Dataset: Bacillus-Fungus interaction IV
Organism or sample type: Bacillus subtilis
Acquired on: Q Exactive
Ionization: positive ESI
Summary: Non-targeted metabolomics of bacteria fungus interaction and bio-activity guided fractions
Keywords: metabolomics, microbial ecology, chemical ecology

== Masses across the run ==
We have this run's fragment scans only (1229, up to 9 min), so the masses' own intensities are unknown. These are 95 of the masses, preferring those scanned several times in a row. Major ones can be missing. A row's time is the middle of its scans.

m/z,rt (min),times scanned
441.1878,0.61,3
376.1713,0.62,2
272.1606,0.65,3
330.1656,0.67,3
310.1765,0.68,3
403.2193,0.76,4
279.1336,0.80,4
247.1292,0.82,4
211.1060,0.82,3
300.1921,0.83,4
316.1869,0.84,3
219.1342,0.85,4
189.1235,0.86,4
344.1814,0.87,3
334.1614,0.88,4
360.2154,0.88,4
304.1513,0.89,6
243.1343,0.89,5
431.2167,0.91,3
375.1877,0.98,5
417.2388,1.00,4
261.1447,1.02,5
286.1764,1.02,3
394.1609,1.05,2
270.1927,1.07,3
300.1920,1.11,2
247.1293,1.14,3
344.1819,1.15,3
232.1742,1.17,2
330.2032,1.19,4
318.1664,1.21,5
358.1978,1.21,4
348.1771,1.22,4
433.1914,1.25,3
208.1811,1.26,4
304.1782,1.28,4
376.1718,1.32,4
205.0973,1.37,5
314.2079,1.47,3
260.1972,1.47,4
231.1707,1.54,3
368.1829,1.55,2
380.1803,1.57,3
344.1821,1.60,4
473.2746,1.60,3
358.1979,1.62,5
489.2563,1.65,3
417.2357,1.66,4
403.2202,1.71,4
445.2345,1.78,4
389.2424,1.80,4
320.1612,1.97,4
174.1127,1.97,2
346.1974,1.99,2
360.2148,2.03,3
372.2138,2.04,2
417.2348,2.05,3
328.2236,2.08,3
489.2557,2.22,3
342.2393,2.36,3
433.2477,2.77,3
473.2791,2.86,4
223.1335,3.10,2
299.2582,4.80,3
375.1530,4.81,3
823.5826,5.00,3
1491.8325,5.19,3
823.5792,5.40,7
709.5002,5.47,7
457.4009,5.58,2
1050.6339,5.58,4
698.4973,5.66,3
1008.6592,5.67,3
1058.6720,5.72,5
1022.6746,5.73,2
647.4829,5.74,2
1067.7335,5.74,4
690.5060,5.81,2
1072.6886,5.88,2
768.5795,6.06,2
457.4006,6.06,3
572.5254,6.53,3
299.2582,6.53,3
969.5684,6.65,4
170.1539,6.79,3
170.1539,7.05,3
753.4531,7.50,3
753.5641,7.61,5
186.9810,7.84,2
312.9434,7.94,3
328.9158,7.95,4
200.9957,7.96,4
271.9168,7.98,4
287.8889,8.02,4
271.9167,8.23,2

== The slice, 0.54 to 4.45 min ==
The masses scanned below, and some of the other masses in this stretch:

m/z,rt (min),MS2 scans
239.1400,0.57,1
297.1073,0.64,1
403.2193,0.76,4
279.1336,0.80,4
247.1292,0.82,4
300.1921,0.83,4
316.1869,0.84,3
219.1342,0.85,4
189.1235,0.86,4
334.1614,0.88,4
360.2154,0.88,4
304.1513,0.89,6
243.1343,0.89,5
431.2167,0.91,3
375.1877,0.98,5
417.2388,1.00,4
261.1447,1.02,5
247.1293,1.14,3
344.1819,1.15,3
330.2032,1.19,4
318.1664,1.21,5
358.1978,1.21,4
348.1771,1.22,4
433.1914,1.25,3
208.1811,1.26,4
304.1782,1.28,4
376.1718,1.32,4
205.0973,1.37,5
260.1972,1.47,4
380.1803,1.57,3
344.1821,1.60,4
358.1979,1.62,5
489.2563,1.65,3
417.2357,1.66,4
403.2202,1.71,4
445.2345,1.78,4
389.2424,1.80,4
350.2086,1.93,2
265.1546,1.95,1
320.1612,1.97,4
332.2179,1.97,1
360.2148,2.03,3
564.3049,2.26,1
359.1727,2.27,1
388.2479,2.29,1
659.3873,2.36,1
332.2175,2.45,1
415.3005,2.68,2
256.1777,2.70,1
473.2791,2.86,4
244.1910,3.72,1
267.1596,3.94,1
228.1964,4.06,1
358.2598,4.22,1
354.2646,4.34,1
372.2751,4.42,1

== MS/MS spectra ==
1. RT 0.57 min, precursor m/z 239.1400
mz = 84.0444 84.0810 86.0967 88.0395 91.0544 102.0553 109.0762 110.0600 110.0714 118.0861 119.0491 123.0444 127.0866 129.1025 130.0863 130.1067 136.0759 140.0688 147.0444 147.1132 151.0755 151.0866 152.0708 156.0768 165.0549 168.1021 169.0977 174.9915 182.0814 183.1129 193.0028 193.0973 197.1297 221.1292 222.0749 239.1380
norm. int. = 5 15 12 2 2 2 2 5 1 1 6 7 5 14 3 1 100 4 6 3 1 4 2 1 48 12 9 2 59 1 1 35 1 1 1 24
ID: Tentative composition C12H19N2O3+. This scan alone may not settle the call.
Peak formulas, by exact mass:
84.0444 = C4H6NO+ loss of C8H13NO2
84.0810 = C5H10N+ loss of C7H9NO3
86.0967 = C5H12N+ loss of C7H7NO3
110.0600 = C6H8NO+ loss of C6H11NO2
119.0491 = C8H7O+ loss of C4H12N2O2
123.0444 = C7H7O2+ loss of C5H12N2O
127.0866 = C6H11N2O+ loss of C6H8O2
129.1025 = C6H13N2O+ loss of C6H6O2
136.0759 = C8H10NO+ loss of C4H9NO2
147.0444 = C9H7O2+
165.0549 = C9H9O3+ loss of C3H10N2
168.1021 = C9H14NO2+ loss of C3H5NO
169.0977 = C8H13N2O2+ loss of C4H6O
182.0814 = C9H12NO3+ loss of C3H7N
193.0973 = C10H13N2O2+ loss of C2H6O
239.1380 = C12H19N2O3+ (precursor)

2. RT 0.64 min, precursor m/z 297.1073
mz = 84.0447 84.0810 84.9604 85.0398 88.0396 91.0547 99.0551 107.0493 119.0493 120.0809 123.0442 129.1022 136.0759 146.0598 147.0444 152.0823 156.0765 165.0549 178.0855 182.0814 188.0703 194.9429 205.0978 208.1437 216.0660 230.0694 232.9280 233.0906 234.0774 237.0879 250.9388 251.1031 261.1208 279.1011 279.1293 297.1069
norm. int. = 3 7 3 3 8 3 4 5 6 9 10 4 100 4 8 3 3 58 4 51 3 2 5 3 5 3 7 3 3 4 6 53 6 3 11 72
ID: Tentatively Aspartyltyrosine, NC(CC(=O)O)C(=O)NC(Cc1ccc(O)cc1)C(=O)O or a related isomer (C13H16N2O6, [M+H]+). Likely class: Carboxylic acids and derivatives.
Peak formulas, by exact mass:
84.0810 = C5H10N+
88.0396 = C3H6NO2+
107.0493 = C7H7O+ loss of C6H10N2O5
119.0493 = C8H7O+ loss of C5H10N2O5
120.0809 = C8H10N+ loss of C5H7NO6
123.0442 = C7H7O2+ loss of C6H10N2O4
129.1022 = C6H13N2O+ loss of C7H4O5
136.0759 = C8H10NO+ loss of C5H7NO5
146.0598 = C9H8NO+ loss of C4H9NO5
147.0444 = C9H7O2+ loss of C4H10N2O4
165.0549 = C9H9O3+ loss of C4H8N2O3
178.0855 = C10H12NO2+ loss of C3H5NO4
182.0814 = C9H12NO3+ loss of C4H5NO3
205.0978 = C11H13N2O2+ loss of C2H4O4
216.0660 = C12H10NO3+
251.1031 = C12H15N2O4+ loss of CH2O2
297.1069 = C13H17N2O6+ (precursor)

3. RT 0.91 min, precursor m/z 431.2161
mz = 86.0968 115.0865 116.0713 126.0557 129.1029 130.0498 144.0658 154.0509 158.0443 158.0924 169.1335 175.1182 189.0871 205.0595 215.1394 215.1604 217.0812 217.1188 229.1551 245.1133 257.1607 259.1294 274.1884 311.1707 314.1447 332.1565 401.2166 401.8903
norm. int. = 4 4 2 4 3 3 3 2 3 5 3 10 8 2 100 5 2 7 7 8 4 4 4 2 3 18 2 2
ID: Tentative composition C18H31N4O8+. This scan alone may not settle the call.
Peak formulas, by exact mass:
86.0968 = C5H12N+
158.0924 = C6H12N3O2+
175.1182 = C6H15N4O2+
189.0871 = C7H13N2O4+
215.1394 = C10H19N2O3+
217.1188 = C9H17N2O4+
229.1551 = C11H21N2O3+
245.1133 = C10H17N2O5+ loss of C8H14N2O3
257.1607 = C11H21N4O3+ loss of C7H10O5

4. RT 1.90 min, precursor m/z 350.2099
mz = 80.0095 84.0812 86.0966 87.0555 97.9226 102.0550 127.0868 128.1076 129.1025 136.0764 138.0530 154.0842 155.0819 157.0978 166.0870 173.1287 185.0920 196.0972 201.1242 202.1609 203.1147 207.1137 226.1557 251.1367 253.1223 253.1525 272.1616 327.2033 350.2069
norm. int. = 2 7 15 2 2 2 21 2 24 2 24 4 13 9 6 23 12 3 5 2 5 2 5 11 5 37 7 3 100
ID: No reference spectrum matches. Formula: undetermined. Small ions: 173.1287 C8H17N2O2+, 166.0870 C9H12NO2+, 157.0978 C7H13N2O2+, 136.0764 C8H10NO+, 129.1025 C6H13N2O+, 128.1076 C7H14NO+, 127.0868 C6H11N2O+, 102.0550 C4H8NO2+, 87.0555 C3H7N2O+, 86.0966 C5H12N+, 84.0812 C5H10N+.

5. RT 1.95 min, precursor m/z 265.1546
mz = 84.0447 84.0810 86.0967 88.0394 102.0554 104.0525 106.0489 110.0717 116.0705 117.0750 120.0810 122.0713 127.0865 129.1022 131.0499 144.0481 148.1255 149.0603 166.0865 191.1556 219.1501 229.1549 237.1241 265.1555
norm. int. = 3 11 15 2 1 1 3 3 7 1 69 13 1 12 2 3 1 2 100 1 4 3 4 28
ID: Ion formula C14H21N2O3+; adduct and structure open. Likely class: Carboxylic acids and derivatives.
Peak formulas, by exact mass:
84.0810 = C5H10N+ loss of C9H11NO3
86.0967 = C5H12N+ loss of C9H9NO3
116.0705 = C5H10NO2+ loss of C9H11NO
120.0810 = C8H10N+ loss of C6H11NO3
129.1022 = C6H13N2O+ loss of C8H8O2
166.0865 = C9H12NO2+ loss of C5H9NO
219.1501 = C13H19N2O+ loss of CH2O2
265.1555 = C14H21N2O3+ (precursor)

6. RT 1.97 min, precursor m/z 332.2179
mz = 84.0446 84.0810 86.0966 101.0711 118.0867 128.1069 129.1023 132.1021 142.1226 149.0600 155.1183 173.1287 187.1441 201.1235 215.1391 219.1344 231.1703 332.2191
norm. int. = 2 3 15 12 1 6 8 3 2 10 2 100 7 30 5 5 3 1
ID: C15H30N3O5+; most likely C15H29N3O5 as [M+H]+. No structure assigned.
Ranked candidates for C15H29N3O5 [M+H]+:
Thr-Val-Leu, CC(C)CC(NC(=O)C(NC(=O)C(N)C(C)O)C(C)C)C(=O)O: 0.21
Thr-Val-Ile, CCC(C)C(NC(=O)C(NC(=O)C(N)C(C)O)C(C)C)C(=O)O: 0.09
something else: 0.70
Peak formulas, by exact mass:
86.0966 = C5H12N+
101.0711 = C4H9N2O+
128.1069 = C7H14NO+
129.1023 = C6H13N2O+
149.0600 = C9H9O2+
173.1287 = C8H17N2O2+ loss of C7H13NO3
187.1441 = C9H19N2O2+ loss of C6H11NO3
201.1235 = C9H17N2O3+ loss of C6H13NO2
215.1391 = C10H19N2O3+ loss of C5H11NO2
219.1344 = C9H19N2O4+ loss of C6H11NO
332.2191 = C15H30N3O5+ (precursor)

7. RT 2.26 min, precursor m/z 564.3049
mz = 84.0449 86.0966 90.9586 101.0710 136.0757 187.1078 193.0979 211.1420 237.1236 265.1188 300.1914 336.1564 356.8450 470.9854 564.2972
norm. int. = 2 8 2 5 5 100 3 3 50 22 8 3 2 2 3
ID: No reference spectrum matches. Formula: undetermined. Small ions: 136.0757 C8H10NO+, 86.0966 C5H12N+.

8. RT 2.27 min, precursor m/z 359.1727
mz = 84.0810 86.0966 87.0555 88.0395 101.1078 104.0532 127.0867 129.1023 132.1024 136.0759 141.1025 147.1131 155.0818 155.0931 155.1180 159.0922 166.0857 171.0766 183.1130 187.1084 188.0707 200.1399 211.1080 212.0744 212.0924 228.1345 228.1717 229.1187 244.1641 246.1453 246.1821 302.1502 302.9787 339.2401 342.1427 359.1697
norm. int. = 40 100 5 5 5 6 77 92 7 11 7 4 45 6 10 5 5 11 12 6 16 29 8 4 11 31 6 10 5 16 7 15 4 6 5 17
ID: [M+H]+ of C18H22N4O4; probably NCC(=O)N1CCCC1C(=O)NC(Cc1c[nH]c2ccccc12)C(=O)O or a near isomer. Likely class: Carboxylic acids and derivatives.
Peak formulas, by exact mass:
84.0810 = C5H10N+
86.0966 = C5H12N+
87.0555 = C3H7N2O+
88.0395 = C3H6NO2+
101.1078 = C5H13N2+
127.0867 = C6H11N2O+
129.1023 = C6H13N2O+
132.1024 = C6H14NO2+
136.0759 = C8H10NO+
141.1025 = C7H13N2O+
147.1131 = C6H15N2O2+
155.0818 = C7H11N2O2+
155.0931 = C6H11N4O+
155.1180 = C8H15N2O+
159.0922 = C10H11N2+
166.0857 = C9H12NO2+ loss of C9H11N3O2
171.0766 = C7H11N2O3+ loss of C11H12N2O
183.1130 = C9H15N2O2+ loss of C9H8N2O2
187.1084 = C8H15N2O3+ loss of C10H8N2O
188.0707 = C11H10NO2+ loss of C7H13N3O2
200.1399 = C9H18N3O2+ loss of C9H5NO2
211.1080 = C10H15N2O3+ loss of C8H8N2O
212.0924 = C10H14NO4+ loss of C8H9N3
228.1345 = C10H18N3O3+ loss of C8H5NO
229.1187 = C10H17N2O4+ loss of C8H6N2
302.1502 = C16H20N3O3+ loss of C2H3NO
359.1697 = C18H23N4O4+ (precursor)

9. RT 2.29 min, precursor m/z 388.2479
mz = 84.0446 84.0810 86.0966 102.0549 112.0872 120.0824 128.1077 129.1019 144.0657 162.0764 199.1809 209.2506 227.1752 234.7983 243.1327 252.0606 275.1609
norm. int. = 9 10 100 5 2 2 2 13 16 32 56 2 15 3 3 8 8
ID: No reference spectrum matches. Formula: undetermined. Small ions: 162.0764 C6H12NO4+, 144.0657 C6H10NO3+, 86.0966 C5H12N+, 84.0810 C5H10N+, 84.0446 C4H6NO+.

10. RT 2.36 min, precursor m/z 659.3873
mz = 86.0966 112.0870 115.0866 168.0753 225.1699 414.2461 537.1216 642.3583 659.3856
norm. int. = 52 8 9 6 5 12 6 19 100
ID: C27H51N10O9+; most likely C27H50N10O9 as [M+H]+. No structure assigned.
Peak formulas, by exact mass:
86.0966 = C5H12N+
112.0870 = C5H10N3+
115.0866 = C5H11N2O+
225.1699 = C9H19N7+•
642.3583 = C27H48N9O9+ loss of NH3
659.3856 = C27H51N10O9+ (precursor)

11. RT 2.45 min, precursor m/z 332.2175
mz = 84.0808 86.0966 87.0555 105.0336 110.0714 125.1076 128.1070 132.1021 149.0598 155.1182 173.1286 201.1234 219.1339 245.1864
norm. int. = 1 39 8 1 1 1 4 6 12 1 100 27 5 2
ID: C15H30N3O5+; most likely C15H29N3O5 as [M+H]+. No structure assigned. Likely class: Carboxylic acids and derivatives.
Ranked candidates for C15H29N3O5 [M+H]+:
Ser-Ile-Ile, CCC(C)C(NC(=O)C(NC(=O)C(N)CO)C(C)CC)C(=O)O: 0.16
Ser-Ile-Leu, CCC(C)C(NC(=O)C(N)CO)C(=O)NC(CC(C)C)C(=O)O: 0.10
Ser-Leu-Leu, CC(C)CC(NC(=O)C(CC(C)C)NC(=O)C(N)CO)C(=O)O: 0.04
Ser-Leu-Ile, CCC(C)C(NC(=O)C(CC(C)C)NC(=O)C(N)CO)C(=O)O: 0.04
something else: 0.66
Peak formulas, by exact mass:
86.0966 = C5H12N+
87.0555 = C3H7N2O+
132.1021 = C6H14NO2+
149.0598 = C9H9O2+
173.1286 = C8H17N2O2+ loss of C7H13NO3
201.1234 = C9H17N2O3+ loss of C6H13NO2
219.1339 = C9H19N2O4+ loss of C6H11NO

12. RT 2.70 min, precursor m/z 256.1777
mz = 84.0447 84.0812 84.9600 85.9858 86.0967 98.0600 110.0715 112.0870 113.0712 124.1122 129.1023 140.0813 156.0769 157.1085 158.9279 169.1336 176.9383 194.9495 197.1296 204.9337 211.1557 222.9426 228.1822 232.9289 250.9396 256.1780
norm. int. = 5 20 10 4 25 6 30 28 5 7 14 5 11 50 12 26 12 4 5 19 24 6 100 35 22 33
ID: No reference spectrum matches. Formula: undetermined. Neutral losses: CO to 228.1822, CH3NO to 211.1557. Small ions: 157.1085 C6H13N4O+, 156.0769 C6H10N3O2+, 140.0813 C6H10N3O+, 129.1023 C6H13N2O+, 124.1122 C8H14N+, 113.0712 C5H9N2O+, 112.0870 C5H10N3+, 110.0715 C5H8N3+, 86.0967 C5H12N+, 84.0812 C5H10N+.

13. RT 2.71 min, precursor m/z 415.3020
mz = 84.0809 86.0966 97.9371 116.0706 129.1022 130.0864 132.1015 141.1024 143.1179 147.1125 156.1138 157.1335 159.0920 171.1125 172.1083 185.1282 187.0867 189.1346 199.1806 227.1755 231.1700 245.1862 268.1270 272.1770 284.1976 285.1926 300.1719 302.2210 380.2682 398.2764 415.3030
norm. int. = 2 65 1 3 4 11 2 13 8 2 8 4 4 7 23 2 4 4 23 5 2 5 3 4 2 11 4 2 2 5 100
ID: Level 4: C19H38N6O4 | [M+H]+.
Peak formulas, by exact mass:
86.0966 = C5H12N+
116.0706 = C5H10NO2+
129.1022 = C6H13N2O+
130.0864 = C6H12NO2+
141.1024 = C7H13N2O+
143.1179 = C7H15N2O+
156.1138 = C7H14N3O+
157.1335 = C8H17N2O+
159.0920 = C10H11N2+
171.1125 = C8H15N2O2+
172.1083 = C7H14N3O2+
187.0867 = C11H11N2O+
189.1346 = C7H17N4O2+
199.1806 = C11H23N2O+
227.1755 = C12H23N2O2+ loss of C7H16N4O2
245.1862 = C12H25N2O3+ loss of C7H14N4O
272.1770 = C16H22N3O+
285.1926 = C13H25N4O3+ loss of C6H14N2O
398.2764 = C19H36N5O4+ loss of NH3
415.3030 = C19H39N6O4+ (precursor)

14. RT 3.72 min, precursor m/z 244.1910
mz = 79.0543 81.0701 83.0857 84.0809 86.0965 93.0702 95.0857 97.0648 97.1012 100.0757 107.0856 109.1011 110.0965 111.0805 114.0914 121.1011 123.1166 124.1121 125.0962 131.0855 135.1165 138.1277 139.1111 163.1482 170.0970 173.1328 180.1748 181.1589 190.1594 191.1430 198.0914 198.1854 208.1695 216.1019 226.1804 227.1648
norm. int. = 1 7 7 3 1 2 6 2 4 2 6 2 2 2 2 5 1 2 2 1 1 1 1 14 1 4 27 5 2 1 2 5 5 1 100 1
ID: C13H26NO3+; most likely C13H25NO3 as [M+H]+. No structure assigned. Likely class: Fatty Acyls.
Ranked candidates for C13H25NO3 [M+H]+:
13-amino-13-oxotridecanoic acid, NC(=O)CCCCCCCCCCCC(=O)O (in silico): 0.21
something else: 0.79
Peak formulas, by exact mass:
81.0701 = C6H9+ loss of C7H17NO3
83.0857 = C6H11+ loss of C7H15NO3
95.0857 = C7H11+ loss of C6H15NO3
97.1012 = C7H13+ loss of C6H13NO3
107.0856 = C8H11+
121.1011 = C9H13+
163.1482 = C12H19+
173.1328 = C13H17+
180.1748 = C12H22N+ loss of CH2O2 + H2O
181.1589 = C12H21O+ loss of CH5NO2
198.1854 = C12H24NO+ loss of CH2O2
208.1695 = C13H22NO+ loss of 2 H2O
226.1804 = C13H24NO2+ loss of H2O

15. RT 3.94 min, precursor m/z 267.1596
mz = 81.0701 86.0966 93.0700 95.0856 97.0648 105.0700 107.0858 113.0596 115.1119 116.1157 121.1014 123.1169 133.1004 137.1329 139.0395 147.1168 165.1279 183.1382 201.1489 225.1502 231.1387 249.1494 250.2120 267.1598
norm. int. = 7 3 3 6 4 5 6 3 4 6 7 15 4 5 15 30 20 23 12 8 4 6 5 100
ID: Ion formula C15H23O4+; adduct and structure open.
Peak formulas, by exact mass:
81.0701 = C6H9+ loss of C9H14O4
93.0700 = C7H9+ loss of C8H14O4
95.0856 = C7H11+ loss of C8H12O4
97.0648 = C6H9O+ loss of C9H14O3
105.0700 = C8H9+ loss of C7H14O4
107.0858 = C8H11+ loss of C7H12O4
113.0596 = C6H9O2+ loss of C9H14O2
115.1119 = C7H15O+ loss of C8H8O3
121.1014 = C9H13+ loss of C6H10O4
123.1169 = C9H15+ loss of C6H8O4
133.1004 = C10H13+ loss of C5H10O4
137.1329 = C10H17+ loss of C5H6O4
139.0395 = C7H7O3+ loss of C8H16O
147.1168 = C11H15+ loss of C4H8O4
165.1279 = C11H17O+ loss of C4H6O3
183.1382 = C11H19O2+ loss of C4H4O2
201.1489 = C11H21O3+ loss of C4H2O
231.1387 = C15H19O2+ loss of 2 H2O
249.1494 = C15H21O3+ loss of H2O
267.1598 = C15H23O4+ (precursor)

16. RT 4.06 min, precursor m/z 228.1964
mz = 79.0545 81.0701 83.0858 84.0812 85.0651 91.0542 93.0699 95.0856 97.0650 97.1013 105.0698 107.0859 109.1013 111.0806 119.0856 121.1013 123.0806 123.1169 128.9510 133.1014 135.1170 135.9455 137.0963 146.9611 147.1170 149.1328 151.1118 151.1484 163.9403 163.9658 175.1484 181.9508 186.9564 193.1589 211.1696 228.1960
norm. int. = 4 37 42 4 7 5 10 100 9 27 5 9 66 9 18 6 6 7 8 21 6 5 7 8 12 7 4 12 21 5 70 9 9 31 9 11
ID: Ion formula C13H26NO2+; adduct and structure open.
Peak formulas, by exact mass:
81.0701 = C6H9+ loss of C7H17NO2
83.0858 = C6H11+ loss of C7H15NO2
85.0651 = C5H9O+ loss of C8H17NO
91.0542 = C7H7+
93.0699 = C7H9+
95.0856 = C7H11+ loss of C6H15NO2
97.0650 = C6H9O+ loss of C7H17NO
97.1013 = C7H13+ loss of C6H13NO2
105.0698 = C8H9+
107.0859 = C8H11+
109.1013 = C8H13+ loss of C5H13NO2
111.0806 = C7H11O+ loss of C6H15NO
119.0856 = C9H11+
121.1013 = C9H13+
123.0806 = C8H11O+
123.1169 = C9H15+ loss of C4H11NO2
133.1014 = C10H13+
135.1170 = C10H15+
147.1170 = C11H15+
149.1328 = C11H17+
151.1484 = C11H19+ loss of C2H7NO2
175.1484 = C13H19+ loss of 2 H2O + NH3
193.1589 = C13H21O+ loss of H2O + NH3
211.1696 = C13H23O2+ loss of NH3
228.1960 = C13H26NO2+ (precursor)

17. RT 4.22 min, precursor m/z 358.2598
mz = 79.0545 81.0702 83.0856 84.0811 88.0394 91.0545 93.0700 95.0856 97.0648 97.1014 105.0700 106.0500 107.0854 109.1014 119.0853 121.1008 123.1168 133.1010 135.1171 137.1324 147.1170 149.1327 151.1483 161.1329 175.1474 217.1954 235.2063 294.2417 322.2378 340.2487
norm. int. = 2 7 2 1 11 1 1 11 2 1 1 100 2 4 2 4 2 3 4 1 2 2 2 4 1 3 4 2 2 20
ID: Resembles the [M+H]+ spectrum of FA 17:1 amide of serine (m/z 356.2795); the precursor differs by +O -CH2. Formula C19H35NO5, [M+H]+. Treat the relationship as a lead only.
Peak formulas, by exact mass:
79.0545 = C6H7+
81.0702 = C6H9+
83.0856 = C6H11+
88.0394 = C3H6NO2+
91.0545 = C7H7+
93.0700 = C7H9+
95.0856 = C7H11+
97.0648 = C6H9O+
97.1014 = C7H13+
106.0500 = C3H8NO3+
107.0854 = C8H11+
109.1014 = C8H13+
121.1008 = C9H13+
123.1168 = C9H15+
135.1171 = C10H15+
137.1324 = C10H17+
149.1327 = C11H17+
151.1483 = C11H19+
235.2063 = C16H27O+ loss of C3H9NO4
294.2417 = C18H32NO2+ loss of CH2O2 + H2O
340.2487 = C19H34NO4+ loss of H2O

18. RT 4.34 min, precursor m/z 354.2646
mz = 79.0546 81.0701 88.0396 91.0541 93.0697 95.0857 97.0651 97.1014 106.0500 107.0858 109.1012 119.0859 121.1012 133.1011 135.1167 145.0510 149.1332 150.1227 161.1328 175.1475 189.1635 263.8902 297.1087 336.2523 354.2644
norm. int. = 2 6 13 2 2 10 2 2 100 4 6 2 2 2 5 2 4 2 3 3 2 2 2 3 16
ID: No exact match. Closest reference: FA 18:2 amide of serine ([M+H]+ 368.2795), shifted by -14.0157 (-CH2). Likely C20H35NO4, observed as [M+H]+. Likely change: one CH2 fewer (demethylated form or lower homolog). Treat the relationship as a lead only.
Peak formulas, by exact mass:
79.0546 = C6H7+
81.0701 = C6H9+
88.0396 = C3H6NO2+
91.0541 = C7H7+
93.0697 = C7H9+
95.0857 = C7H11+
97.0651 = C6H9O+
97.1014 = C7H13+
106.0500 = C3H8NO3+
107.0858 = C8H11+
109.1012 = C8H13+
119.0859 = C9H11+
121.1012 = C9H13+
133.1011 = C10H13+
135.1167 = C10H15+
149.1332 = C11H17+
161.1328 = C12H17+ loss of C8H19NO4
175.1475 = C13H19+ loss of C7H17NO4
336.2523 = C20H34NO3+ loss of H2O
354.2644 = C20H36NO4+ (precursor)

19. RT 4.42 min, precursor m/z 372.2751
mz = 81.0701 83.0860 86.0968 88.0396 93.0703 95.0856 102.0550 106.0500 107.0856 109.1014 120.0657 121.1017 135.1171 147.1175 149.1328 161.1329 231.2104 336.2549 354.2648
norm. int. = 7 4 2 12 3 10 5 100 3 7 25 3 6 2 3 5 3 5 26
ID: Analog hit: 3-hydroxyhexadecanoyl serine | CCCCCCCCCCCCCC(O)CC(=O)NC(CO)C(=O)O | [M+H]+ | delta +12.0000 | +C. That gives C20H37NO5 ([M+H]+). Treat the relationship as a lead only.
Peak formulas, by exact mass:
81.0701 = C6H9+
83.0860 = C6H11+
88.0396 = C3H6NO2+
93.0703 = C7H9+
95.0856 = C7H11+
106.0500 = C3H8NO3+
107.0856 = C8H11+
109.1014 = C8H13+
121.1017 = C9H13+
135.1171 = C10H15+
147.1175 = C11H15+
149.1328 = C11H17+
161.1329 = C12H17+
231.2104 = C17H27+
336.2549 = C20H34NO3+ loss of 2 H2O
354.2648 = C20H36NO4+ loss of H2O

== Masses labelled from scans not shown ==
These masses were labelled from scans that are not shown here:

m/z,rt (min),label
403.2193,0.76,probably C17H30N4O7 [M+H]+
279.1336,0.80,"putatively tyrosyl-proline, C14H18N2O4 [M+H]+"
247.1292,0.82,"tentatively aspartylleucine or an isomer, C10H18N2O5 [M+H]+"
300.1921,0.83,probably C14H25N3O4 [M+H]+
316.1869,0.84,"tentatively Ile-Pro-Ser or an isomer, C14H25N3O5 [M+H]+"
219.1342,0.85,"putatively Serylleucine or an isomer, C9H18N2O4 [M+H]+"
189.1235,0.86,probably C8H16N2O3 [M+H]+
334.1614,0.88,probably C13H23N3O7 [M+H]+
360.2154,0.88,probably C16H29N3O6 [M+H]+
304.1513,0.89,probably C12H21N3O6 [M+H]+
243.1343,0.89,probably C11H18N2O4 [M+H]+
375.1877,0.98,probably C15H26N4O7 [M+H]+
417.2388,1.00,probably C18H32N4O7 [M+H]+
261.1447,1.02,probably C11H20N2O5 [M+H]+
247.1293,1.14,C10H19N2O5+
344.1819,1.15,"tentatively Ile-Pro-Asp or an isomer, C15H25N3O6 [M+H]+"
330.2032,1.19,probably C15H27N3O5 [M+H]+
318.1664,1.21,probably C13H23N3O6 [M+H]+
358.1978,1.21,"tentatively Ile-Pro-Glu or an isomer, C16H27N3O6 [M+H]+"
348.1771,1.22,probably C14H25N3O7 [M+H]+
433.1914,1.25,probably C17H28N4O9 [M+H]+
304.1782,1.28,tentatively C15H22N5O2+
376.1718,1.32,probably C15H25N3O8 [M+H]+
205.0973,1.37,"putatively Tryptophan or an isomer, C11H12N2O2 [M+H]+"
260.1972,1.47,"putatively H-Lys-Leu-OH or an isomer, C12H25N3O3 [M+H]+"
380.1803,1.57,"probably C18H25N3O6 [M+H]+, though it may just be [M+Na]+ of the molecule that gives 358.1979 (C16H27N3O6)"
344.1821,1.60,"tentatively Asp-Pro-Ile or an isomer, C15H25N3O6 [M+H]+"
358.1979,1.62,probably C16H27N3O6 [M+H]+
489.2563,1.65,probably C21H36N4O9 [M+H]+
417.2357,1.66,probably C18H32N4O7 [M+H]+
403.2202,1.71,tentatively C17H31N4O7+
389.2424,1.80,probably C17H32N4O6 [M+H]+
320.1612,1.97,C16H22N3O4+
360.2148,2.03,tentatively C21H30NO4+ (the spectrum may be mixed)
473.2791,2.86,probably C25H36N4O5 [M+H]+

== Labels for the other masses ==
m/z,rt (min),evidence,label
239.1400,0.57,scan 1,tentatively C12H19N2O3+
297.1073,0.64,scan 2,"tentatively Aspartyltyrosine or an isomer, C13H16N2O6 [M+H]+"
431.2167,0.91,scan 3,tentatively C18H31N4O8+
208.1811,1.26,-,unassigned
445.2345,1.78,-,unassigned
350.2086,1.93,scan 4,unassigned
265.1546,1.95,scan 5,C14H21N2O3+
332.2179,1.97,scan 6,probably C15H29N3O5 [M+H]+
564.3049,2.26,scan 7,unassigned
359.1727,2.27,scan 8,"likely NCC(=O)N1CCCC1C(=O)NC(Cc1c[nH]c2ccccc12)C(=O)O or an isomer, C18H22N4O4 [M+H]+"
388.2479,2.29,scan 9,unassigned
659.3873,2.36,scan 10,probably C27H50N10O9 [M+H]+
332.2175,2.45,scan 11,probably C15H29N3O5 [M+H]+
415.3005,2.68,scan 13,probably C19H38N6O4 [M+H]+
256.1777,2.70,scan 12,unassigned
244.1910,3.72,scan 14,probably C13H25NO3 [M+H]+
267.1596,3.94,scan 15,C15H23O4+
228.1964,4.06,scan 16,C13H26NO2+
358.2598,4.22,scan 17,probably C19H35NO5 [M+H]+
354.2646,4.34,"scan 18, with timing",probably [M+H-H2O]+ of the molecule that gives 372.2751 (C20H37NO5)
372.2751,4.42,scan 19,probably C20H37NO5 [M+H]+

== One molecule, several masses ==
- At 4.42 min, 2 masses probably come from one molecule, C20H37NO5: 372.2751 [M+H]+ and 354.2646 [M+H-H2O]+.